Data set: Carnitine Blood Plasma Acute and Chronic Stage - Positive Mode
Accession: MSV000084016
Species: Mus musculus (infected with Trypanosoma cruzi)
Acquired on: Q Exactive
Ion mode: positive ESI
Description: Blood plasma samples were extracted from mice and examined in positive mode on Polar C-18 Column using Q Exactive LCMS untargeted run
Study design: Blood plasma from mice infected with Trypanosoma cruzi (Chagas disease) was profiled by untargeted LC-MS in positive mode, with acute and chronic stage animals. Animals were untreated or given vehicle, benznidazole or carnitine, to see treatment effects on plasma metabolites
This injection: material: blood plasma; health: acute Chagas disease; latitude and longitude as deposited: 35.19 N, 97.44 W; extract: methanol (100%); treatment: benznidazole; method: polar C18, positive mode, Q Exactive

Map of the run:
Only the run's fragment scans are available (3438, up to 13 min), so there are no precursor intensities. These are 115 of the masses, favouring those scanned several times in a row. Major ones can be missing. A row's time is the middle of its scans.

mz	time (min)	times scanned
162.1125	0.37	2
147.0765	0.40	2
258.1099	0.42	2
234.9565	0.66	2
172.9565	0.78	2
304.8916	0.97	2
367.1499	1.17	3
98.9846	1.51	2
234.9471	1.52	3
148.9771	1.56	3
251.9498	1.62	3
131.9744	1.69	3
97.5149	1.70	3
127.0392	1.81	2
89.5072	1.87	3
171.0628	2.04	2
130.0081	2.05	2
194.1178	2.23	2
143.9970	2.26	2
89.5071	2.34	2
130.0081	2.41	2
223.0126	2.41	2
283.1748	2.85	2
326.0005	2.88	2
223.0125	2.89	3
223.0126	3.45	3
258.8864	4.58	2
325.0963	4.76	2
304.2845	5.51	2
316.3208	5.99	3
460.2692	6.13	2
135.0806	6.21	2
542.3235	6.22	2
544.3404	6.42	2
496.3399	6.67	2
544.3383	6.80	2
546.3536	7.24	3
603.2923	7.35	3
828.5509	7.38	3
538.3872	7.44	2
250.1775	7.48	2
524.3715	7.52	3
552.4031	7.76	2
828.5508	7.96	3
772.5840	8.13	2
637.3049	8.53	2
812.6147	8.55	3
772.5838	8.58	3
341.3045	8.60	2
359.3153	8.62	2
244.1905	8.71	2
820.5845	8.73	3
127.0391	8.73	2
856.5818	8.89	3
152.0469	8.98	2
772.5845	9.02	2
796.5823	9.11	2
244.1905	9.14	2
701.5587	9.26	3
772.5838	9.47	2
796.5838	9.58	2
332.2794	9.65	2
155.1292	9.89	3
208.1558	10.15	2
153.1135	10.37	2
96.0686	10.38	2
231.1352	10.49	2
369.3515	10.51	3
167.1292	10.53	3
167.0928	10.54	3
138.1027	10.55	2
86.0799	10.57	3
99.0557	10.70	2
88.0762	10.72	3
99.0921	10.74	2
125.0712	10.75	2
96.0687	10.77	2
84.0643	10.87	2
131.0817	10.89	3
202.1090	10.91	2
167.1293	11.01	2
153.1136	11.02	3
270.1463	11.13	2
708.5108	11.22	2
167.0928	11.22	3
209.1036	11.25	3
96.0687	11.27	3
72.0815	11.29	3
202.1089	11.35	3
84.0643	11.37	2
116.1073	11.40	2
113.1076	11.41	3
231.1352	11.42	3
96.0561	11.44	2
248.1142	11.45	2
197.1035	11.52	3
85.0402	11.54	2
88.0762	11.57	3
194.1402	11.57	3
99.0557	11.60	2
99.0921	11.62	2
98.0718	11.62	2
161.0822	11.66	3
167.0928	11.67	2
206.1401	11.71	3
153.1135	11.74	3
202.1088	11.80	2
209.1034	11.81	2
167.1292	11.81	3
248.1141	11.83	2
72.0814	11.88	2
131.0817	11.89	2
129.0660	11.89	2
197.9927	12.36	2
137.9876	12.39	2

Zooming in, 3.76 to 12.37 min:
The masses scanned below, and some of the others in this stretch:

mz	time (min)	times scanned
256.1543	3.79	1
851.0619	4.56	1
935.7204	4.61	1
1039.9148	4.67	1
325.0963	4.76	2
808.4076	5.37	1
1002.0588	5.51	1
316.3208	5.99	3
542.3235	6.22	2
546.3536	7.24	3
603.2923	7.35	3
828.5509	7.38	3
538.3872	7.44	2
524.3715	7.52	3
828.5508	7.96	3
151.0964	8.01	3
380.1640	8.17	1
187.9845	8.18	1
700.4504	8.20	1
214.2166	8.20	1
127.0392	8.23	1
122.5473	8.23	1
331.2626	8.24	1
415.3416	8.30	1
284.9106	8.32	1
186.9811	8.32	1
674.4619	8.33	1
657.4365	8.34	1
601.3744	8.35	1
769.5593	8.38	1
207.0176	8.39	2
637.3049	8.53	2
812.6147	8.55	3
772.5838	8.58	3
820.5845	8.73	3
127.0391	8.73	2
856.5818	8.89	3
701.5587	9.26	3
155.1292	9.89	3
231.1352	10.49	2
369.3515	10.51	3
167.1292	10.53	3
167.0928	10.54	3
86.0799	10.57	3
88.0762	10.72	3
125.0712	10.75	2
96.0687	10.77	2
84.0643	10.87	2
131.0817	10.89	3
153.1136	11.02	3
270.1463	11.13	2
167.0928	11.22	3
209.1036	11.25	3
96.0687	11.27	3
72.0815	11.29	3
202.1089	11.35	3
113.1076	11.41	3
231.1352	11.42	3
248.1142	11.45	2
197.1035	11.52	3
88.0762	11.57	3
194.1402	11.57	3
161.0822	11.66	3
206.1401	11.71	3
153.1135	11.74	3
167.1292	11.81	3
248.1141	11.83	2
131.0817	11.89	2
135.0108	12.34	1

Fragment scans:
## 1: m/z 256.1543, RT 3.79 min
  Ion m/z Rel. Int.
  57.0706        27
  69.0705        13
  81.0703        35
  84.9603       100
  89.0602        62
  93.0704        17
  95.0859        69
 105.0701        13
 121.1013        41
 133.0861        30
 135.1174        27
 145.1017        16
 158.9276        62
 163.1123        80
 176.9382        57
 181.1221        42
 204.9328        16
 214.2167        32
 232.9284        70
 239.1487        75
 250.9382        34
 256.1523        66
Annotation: Ion formula probably C13H22NO4+.
Peaks:
  57.0706: C4H9+
  69.0705: C5H9+
  81.0703: C6H9+
  89.0602: C4H9O2+
  93.0704: C7H9+
  95.0859: C7H11+
  105.0701: C8H9+
  121.1013: C9H13+
  133.0861: C6H13O3+
  135.1174: C10H15+
  145.1017: C11H13+
  163.1123: C11H15O+ (loss of C2H7NO3)
  181.1221: C11H17O2+ (loss of C2H5NO2)
  256.1523: precursor

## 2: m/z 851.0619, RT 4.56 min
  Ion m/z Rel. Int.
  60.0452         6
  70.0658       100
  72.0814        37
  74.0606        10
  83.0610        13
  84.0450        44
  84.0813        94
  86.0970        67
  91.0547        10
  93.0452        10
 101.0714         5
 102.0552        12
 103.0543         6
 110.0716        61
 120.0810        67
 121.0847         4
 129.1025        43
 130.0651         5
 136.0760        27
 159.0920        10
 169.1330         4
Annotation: Low-mass fragments fit 159.0920 C10H11N2+, 136.0760 C8H10NO+, 129.1025 C6H13N2O+, 120.0810 C8H10N+, 110.0716 C5H8N3+, 103.0543 C8H7+, 102.0552 C4H8NO2+, 93.0452 C5H5N2+, 91.0547 C7H7+, 86.0970 C5H12N+, 84.0813 C5H10N+, 84.0450 C4H6NO+, 83.0610 C4H7N2+, 74.0606 C3H8NO+, 72.0814 C4H10N+, 70.0658 C4H8N+, 60.0452 C2H6NO+. Possible markers: 136.0760 (tyrosine immonium), 120.0810 (phenylalanine immonium), 110.0716 (histidine immonium).

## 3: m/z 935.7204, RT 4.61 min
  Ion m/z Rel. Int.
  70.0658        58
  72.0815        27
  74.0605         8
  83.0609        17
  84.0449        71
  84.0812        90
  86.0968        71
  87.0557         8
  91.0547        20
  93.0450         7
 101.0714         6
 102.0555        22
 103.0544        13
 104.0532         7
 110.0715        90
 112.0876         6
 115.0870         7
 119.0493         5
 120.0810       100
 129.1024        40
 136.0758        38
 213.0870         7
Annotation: Low-mass fragments fit 120.0810 C8H10N+, 115.0870 C5H11N2O+, 110.0715 C5H8N3+, 103.0544 C8H7+, 102.0555 C4H8NO2+, 101.0714 C4H9N2O+, 93.0450 C5H5N2+, 91.0547 C7H7+, 87.0557 C3H7N2O+, 86.0968 C5H12N+, 84.0812 C5H10N+, 84.0449 C4H6NO+, 83.0609 C4H7N2+, 74.0605 C3H8NO+, 72.0815 C4H10N+, 70.0658 C4H8N+. Possible markers: 120.0810 (phenylalanine immonium), 110.0715 (histidine immonium), 91.0547 (benzyl or tropylium).

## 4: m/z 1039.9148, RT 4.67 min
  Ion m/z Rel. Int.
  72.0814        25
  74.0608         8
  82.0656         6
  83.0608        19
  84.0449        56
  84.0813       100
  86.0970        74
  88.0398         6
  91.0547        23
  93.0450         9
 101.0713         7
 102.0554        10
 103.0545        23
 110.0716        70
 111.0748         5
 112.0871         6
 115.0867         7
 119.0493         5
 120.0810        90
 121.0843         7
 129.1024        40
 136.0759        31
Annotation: Low-mass fragments fit 136.0759 C8H10NO+, 120.0810 C8H10N+, 115.0867 C5H11N2O+, 112.0871 C5H10N3+, 110.0716 C5H8N3+, 103.0545 C8H7+, 102.0554 C4H8NO2+, 101.0713 C4H9N2O+, 93.0450 C5H5N2+, 91.0547 C7H7+, 88.0398 C3H6NO2+, 86.0970 C5H12N+, 84.0813 C5H10N+, 84.0449 C4H6NO+, 83.0608 C4H7N2+, 82.0656 C5H8N+, 74.0608 C3H8NO+, 72.0814 C4H10N+. Possible markers: 136.0759 (tyrosine immonium), 120.0810 (phenylalanine immonium), 110.0716 (histidine immonium).

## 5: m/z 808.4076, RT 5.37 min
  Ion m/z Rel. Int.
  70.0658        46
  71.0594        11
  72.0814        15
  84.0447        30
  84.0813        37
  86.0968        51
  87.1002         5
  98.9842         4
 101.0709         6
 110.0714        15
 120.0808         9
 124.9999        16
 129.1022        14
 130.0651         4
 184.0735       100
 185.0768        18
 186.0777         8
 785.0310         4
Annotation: Low-mass fragments fit 120.0808 C8H10N+, 110.0714 C5H8N3+, 101.0709 C4H9N2O+, 86.0968 C5H12N+, 84.0813 C5H10N+, 84.0447 C4H6NO+, 72.0814 C4H10N+, 70.0658 C4H8N+. Possible markers: 84.0813 (lysine or pipecolate immonium), 84.0447 (glutamate or glutamine fragment), 70.0658 (proline immonium).

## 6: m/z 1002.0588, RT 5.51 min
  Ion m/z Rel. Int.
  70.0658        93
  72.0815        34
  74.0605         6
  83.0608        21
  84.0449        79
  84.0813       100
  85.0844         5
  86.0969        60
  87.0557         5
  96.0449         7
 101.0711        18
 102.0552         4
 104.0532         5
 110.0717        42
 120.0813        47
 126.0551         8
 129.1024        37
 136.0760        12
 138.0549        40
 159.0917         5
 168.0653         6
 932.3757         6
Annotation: Low-mass fragments fit 136.0760 C8H10NO+, 129.1024 C6H13N2O+, 120.0813 C8H10N+, 110.0717 C5H8N3+, 101.0711 C4H9N2O+, 96.0449 C5H6NO+, 86.0969 C5H12N+, 84.0813 C5H10N+, 84.0449 C4H6NO+, 83.0608 C4H7N2+, 74.0605 C3H8NO+, 72.0815 C4H10N+, 70.0658 C4H8N+. Possible markers: 120.0813 (phenylalanine immonium), 110.0717 (histidine immonium), 84.0813 (lysine or pipecolate immonium).

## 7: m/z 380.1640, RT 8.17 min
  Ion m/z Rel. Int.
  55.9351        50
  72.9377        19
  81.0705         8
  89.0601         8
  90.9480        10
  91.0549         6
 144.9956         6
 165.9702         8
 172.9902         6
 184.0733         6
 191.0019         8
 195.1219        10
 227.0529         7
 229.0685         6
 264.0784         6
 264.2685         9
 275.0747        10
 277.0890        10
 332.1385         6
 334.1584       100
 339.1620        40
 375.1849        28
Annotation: Reads as iron adduct ion (FeC18H29N4Na+).

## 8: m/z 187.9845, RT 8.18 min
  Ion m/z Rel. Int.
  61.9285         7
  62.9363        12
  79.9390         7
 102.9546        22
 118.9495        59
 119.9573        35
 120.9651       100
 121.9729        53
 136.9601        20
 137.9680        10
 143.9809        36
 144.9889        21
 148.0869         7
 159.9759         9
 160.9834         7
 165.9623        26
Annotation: Likely inorganic or metal-containing ion.

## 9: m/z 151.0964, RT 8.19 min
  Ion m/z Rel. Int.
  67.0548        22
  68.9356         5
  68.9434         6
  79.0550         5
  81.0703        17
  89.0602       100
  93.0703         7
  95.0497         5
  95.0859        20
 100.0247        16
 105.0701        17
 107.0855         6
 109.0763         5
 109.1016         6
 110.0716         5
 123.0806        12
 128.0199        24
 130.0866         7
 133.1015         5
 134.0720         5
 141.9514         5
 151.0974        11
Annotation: [M+H]+ of C6H14O4, probably Triethylene glycol, OCCOCCOCCO. Class: Organooxygen compounds.
Peaks:
  67.0548: C5H7+
  79.0550: C6H7+
  89.0602: C4H9O2+ (*CCOCCO)
  151.0974: precursor
Ranked candidates for C6H14O4 [M+H]+:
  Triethylene glycol, OCCOCCOCCO, p=0.76
  none of these, p=0.24

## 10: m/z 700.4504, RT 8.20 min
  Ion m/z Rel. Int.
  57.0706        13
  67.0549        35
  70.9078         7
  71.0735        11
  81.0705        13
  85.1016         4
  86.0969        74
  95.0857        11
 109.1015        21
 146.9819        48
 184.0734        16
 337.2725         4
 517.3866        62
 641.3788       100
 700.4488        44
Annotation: Probably PC 27:1;O, C35H68NO9P, as [M+Na]+.
Peaks:
  57.0706: C4H9+
  67.0549: C5H7+
  81.0705: C6H9+
  85.1016: C6H13+
  86.0969: C5H12N+
  95.0857: C7H11+
  109.1015: C8H13+
  146.9819: C2H5NaO4P+
  337.2725: C19H38NaO3+
  517.3866: C30H54NaO5+
  641.3788: C32H59NaO9P+ (loss of C3H9N)
  700.4488: precursor

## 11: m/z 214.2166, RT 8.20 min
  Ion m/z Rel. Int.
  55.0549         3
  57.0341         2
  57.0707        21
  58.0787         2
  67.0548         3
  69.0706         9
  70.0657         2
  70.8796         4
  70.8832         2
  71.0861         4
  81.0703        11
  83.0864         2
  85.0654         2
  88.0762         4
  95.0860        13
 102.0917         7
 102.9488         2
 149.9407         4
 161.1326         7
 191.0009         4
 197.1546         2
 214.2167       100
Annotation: C13H28NO+; most likely C13H27NO as [M+H]+. No structure assigned.
Peaks:
  55.0549: C4H7+
  57.0341: C3H5O+
  57.0707: C4H9+
  67.0548: C5H7+
  69.0706: C5H9+
  70.0657: C4H8N+
  71.0861: C5H11+
  81.0703: C6H9+
  83.0864: C6H11+
  85.0654: C5H9O+
  88.0762: C4H10NO+
  95.0860: C7H11+
  102.0917: C5H12NO+
  214.2167: precursor
Ranked candidates for C13H27NO [M+H]+:
  N,N-dimethylundecanamide, CCCCCCCCCCC(=O)N(C)C, p=0.09
  N-methyldodecanamide, CCCCCCCCCCCC(=O)NC, p=0.05
  Tridecanamide, CCCCCCCCCCCCC(N)=O, p=0.04
  N-ethylundecanamide, CCCCCCCCCCC(=O)NCC, p=0.03
  none of these, p=0.79

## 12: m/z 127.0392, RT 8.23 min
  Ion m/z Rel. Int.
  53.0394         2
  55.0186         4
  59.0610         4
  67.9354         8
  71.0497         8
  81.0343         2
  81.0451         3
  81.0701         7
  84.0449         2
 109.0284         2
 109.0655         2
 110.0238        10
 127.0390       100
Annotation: Composition C6H7O3+; not identified further.

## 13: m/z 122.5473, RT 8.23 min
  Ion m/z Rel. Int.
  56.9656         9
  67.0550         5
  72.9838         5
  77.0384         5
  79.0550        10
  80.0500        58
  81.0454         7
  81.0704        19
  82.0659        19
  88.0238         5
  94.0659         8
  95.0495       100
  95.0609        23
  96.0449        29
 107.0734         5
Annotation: Unassigned.

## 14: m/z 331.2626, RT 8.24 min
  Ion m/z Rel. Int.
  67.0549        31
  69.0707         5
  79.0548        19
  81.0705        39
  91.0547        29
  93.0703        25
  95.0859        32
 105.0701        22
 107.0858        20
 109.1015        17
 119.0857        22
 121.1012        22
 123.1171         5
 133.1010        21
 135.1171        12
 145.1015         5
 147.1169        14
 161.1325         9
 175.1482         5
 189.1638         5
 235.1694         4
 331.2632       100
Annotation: A weak lead: FA 22:4;O, C22H36O3, [M+H-H2O]+.
Peaks:
  67.0549: C5H7+
  69.0707: C5H9+
  79.0548: C6H7+
  81.0705: C6H9+
  91.0547: C7H7+
  93.0703: C7H9+
  95.0859: C7H11+
  105.0701: C8H9+
  107.0858: C8H11+
  109.1015: C8H13+
  119.0857: C9H11+
  121.1012: C9H13+
  123.1171: C9H15+
  133.1010: C10H13+
  135.1171: C10H15+
  145.1015: C11H13+
  147.1169: C11H15+
  161.1325: C12H17+
  175.1482: C13H19+
  189.1638: C14H21+
  235.1694: C15H23O2+ (loss of C7H12)
  331.2632: precursor

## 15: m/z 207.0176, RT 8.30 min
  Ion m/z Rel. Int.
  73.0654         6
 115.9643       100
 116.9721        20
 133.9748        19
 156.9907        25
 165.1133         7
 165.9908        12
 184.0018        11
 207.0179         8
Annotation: Likely inorganic or metal-containing ion.

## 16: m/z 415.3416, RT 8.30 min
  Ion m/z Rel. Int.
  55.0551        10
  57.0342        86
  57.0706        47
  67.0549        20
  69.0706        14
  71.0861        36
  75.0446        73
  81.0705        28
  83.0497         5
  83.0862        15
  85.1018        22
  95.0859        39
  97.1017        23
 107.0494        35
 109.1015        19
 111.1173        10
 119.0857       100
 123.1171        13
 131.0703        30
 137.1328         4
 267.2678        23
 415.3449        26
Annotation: C24H47O5+; most likely C24H46O5 as [M+H]+. No structure assigned.
Peaks:
  55.0551: C4H7+
  57.0342: C3H5O+
  57.0706: C4H9+
  67.0549: C5H7+
  69.0706: C5H9+
  71.0861: C5H11+
  75.0446: C3H7O2+
  81.0705: C6H9+
  83.0497: C5H7O+
  83.0862: C6H11+
  85.1018: C6H13+
  95.0859: C7H11+
  97.1017: C7H13+
  107.0494: C7H7O+
  109.1015: C8H13+
  111.1173: C8H15+
  119.0857: C9H11+
  123.1171: C9H15+
  131.0703: C6H11O3+
  137.1328: C10H17+
  267.2678: C18H35O+
  415.3449: precursor
Ranked candidates for C24H48O6 [M+H-H2O]+:
  3-(2,3-Dihydroxypropoxy)-2-hydroxypropyl stearate, CCCCCCCCCCCCCCCCCC(=O)OCC(O)COCC(O)CO, p=0.11
  [2-(2,3-dihydroxypropoxy)-3-hydroxypropyl] octadecanoate, CCCCCCCCCCCCCCCCCC(=O)OCC(CO)OCC(O)CO, p=0.03
  none of these, p=0.86

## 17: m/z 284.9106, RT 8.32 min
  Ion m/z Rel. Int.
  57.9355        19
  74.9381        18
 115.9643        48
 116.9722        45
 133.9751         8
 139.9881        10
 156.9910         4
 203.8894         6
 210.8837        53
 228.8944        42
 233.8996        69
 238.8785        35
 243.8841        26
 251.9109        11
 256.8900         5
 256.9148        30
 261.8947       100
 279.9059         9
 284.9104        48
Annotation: Likely inorganic or metal-containing ion.

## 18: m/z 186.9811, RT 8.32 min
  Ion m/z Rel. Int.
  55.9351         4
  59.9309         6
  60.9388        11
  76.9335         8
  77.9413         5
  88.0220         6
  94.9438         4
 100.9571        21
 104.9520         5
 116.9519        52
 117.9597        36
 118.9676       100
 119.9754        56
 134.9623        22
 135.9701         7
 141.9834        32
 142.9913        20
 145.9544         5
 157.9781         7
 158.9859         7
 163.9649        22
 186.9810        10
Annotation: Likely inorganic or metal-containing ion.

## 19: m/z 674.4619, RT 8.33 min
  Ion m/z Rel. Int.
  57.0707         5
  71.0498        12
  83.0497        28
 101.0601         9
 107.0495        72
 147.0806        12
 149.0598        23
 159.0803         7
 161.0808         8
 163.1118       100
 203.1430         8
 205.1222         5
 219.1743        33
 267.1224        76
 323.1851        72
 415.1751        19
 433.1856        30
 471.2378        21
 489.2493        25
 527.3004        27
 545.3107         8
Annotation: [M+NH4]+ of C39H60O8, probably CC(C)(C)c1cc(CCC(=O)OCC(CO)(CO)COC(=O)CCc2cc(C(C)(C)C)c(O)c(C(C)(C)C)c2)cc(C(C)(C)C)c1O. Class: Benzene and substituted derivatives.
Peaks:
  57.0707: C4H9+ (*C(C)(C)C)
  71.0498: C4H7O+
  83.0497: C5H7O+
  101.0601: C5H9O2+
  107.0495: C7H7O+ hydroxybenzyl
  147.0806: C10H11O+
  149.0598: C9H9O2+
  159.0803: C11H11O+
  161.0808: C7H13O4+
  163.1118: C11H15O+
  203.1430: C14H19O+
  205.1222: C13H17O2+
  219.1743: C15H23O+ (*Cc1cc(C(C)(C)C)c(O)c(C(C)(C)C)c1)
  267.1224: C14H19O5+
  323.1851: C18H27O5+
  433.1856: C23H29O8+
  489.2493: C27H37O8+
  545.3107: C31H45O8+
Ranked candidates for C39H60O8 [M+NH4]+:
  CC(C)(C)c1cc(CCC(=O)OCC(CO)(CO)COC(=O)CCc2cc(C(C)(C)C)c(O)c(C(C)(C)C)c2)cc(C(C)(C)C)c1O, p=0.76
  none of these, p=0.24

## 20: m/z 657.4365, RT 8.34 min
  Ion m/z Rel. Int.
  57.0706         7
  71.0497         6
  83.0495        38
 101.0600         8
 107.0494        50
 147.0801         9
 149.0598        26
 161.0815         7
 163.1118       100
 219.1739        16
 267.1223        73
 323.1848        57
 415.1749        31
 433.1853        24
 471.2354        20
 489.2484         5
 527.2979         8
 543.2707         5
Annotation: Appears at about the same time as scan 19, and the two masses fit one molecule, C39H60O8, as [M+NH4]+ there and [M+H]+ here. [M+H]+ of C39H60O8, probably CC(C)(C)c1cc(CCC(=O)OCC(CO)(CO)COC(=O)CCc2cc(C(C)(C)C)c(O)c(C(C)(C)C)c2)cc(C(C)(C)C)c1O.
Peaks:
  57.0706: C4H9+ (*C(C)(C)C)
  71.0497: C4H7O+
  83.0495: C5H7O+
  101.0600: C5H9O2+
  107.0494: C7H7O+ hydroxybenzyl
  147.0801: C10H11O+
  149.0598: C9H9O2+
  161.0815: C7H13O4+
  163.1118: C11H15O+
  267.1223: C14H19O5+
  323.1848: C18H27O5+
  415.1749: C23H27O7+
  433.1853: C23H29O8+
  489.2484: C27H37O8+
Ranked candidates for C39H60O8 [M+H]+:
  CC(C)(C)c1cc(CCC(=O)OCC(CO)(CO)COC(=O)CCc2cc(C(C)(C)C)c(O)c(C(C)(C)C)c2)cc(C(C)(C)C)c1O, p=0.72
  none of these, p=0.28

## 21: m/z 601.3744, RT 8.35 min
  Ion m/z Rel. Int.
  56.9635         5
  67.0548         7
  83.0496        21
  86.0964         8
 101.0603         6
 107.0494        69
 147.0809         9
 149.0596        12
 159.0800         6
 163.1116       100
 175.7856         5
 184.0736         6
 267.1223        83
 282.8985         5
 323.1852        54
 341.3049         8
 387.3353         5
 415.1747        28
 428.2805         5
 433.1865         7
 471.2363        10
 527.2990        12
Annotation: Ion formula probably C35H53O8+.
Peaks:
  67.0548: C5H7+
  83.0496: C5H7O+
  101.0603: C5H9O2+
  107.0494: C7H7O+
  147.0809: C10H11O+
  149.0596: C9H9O2+
  159.0800: C11H11O+
  163.1116: C11H15O+
  267.1223: C14H19O5+
  323.1852: C18H27O5+
  341.3049: C21H41O3+
  415.1747: C23H27O7+
  433.1865: C23H29O8+
Ranked candidates for C35H52O8 [M+H]+:
  CC(C)(C)c1cc(CCC(=O)OCC(CO)(CO)COC(=O)CCc2cc(C(C)(C)C)c(O)c(C(C)(C)C)c2)ccc1O (in silico), p=0.16
  none of these, p=0.84

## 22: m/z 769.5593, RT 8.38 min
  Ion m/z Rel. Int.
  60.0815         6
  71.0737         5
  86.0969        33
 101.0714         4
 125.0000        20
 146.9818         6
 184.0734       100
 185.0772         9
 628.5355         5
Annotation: Low-mass fragments fit 86.0969 C5H12N+, 60.0815 C3H10N+.

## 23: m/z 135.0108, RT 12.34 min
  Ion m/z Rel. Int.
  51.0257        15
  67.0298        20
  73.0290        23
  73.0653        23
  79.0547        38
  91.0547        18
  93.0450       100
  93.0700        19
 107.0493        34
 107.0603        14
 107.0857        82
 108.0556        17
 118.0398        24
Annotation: Low-mass fragments fit 73.0290 C3H5O2+.

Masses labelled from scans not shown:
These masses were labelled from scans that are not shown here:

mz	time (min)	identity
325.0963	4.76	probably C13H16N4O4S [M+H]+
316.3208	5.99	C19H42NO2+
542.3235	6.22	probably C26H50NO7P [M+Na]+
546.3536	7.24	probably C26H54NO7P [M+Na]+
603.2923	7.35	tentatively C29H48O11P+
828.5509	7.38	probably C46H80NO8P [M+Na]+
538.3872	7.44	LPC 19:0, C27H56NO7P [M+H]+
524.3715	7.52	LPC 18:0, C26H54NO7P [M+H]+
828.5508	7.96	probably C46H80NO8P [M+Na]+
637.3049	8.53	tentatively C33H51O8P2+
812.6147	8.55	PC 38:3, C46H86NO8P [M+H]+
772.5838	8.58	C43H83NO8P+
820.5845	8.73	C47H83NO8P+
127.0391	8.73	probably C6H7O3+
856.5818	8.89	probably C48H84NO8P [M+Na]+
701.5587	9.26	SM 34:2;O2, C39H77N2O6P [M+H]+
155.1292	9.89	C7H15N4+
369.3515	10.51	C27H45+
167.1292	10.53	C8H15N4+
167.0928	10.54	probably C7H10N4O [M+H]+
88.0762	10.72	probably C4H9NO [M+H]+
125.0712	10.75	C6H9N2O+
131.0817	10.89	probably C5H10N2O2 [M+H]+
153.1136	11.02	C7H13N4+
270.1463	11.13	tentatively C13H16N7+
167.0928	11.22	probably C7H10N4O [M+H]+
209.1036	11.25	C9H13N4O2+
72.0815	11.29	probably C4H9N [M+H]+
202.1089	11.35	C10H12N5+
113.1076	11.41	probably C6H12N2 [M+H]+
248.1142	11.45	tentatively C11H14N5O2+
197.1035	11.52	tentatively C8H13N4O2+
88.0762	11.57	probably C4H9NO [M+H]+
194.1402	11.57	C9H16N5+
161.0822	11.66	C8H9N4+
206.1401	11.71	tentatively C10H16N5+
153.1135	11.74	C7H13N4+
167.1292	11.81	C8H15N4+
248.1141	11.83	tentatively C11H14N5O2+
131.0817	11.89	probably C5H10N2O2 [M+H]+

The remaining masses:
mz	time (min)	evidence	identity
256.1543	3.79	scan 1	tentatively C13H22NO4+
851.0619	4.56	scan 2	no label
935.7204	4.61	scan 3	no label
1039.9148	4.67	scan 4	no label
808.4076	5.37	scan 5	no label
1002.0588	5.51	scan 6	no label
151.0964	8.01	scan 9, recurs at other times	likely Triethylene glycol, C6H14O4 [M+H]+, usually a lab contaminant (perhaps background, or a peak's tail)
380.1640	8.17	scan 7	probably an iron adduct ion
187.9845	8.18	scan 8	probably an inorganic or metal-containing ion
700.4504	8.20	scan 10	likely PC 27:1;O, C35H68NO9P [M+Na]+
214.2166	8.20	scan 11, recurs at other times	probably C13H27NO [M+H]+ (perhaps background, or a peak's tail)
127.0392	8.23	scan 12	probably C6H7O3+
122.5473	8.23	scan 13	no label
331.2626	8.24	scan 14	tentatively FA 22:4;O, C22H36O3 [M+H-H2O]+
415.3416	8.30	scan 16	probably C24H46O5 [M+H]+
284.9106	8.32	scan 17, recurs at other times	probably an inorganic or metal-containing ion (perhaps background, or a peak's tail)
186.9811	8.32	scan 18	probably an inorganic or metal-containing ion
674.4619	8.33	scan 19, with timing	probably [M+NH4]+ of the molecule that gives 657.4365 (C39H60O8), usually a lab contaminant
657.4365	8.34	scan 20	likely CC(C)(C)c1cc(CCC(=O)OCC(CO)(CO)COC(=O)CCc2cc(C(C)(C)C)c(O)c(C(C)(C)C)c2)cc(C(C)(C)C)c1O, C39H60O8 [M+H]+, usually a lab contaminant
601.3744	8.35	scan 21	tentatively C35H53O8+
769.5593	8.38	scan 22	no label
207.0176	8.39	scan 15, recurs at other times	probably an inorganic or metal-containing ion (perhaps background, or a peak's tail)
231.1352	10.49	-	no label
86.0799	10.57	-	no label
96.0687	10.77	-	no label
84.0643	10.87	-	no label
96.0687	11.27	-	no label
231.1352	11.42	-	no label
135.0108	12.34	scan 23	no label

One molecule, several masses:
- At 8.34 min, 2 masses probably come from one molecule, likely CC(C)(C)c1cc(CCC(=O)OCC(CO)(CO)COC(=O)CCc2cc(C(C)(C)C)c(O)c(C(C)(C)C)c2)cc(C(C)(C)C)c1O (C39H60O8), usually a lab contaminant: 657.4365 [M+H]+ and 674.4619 [M+NH4]+.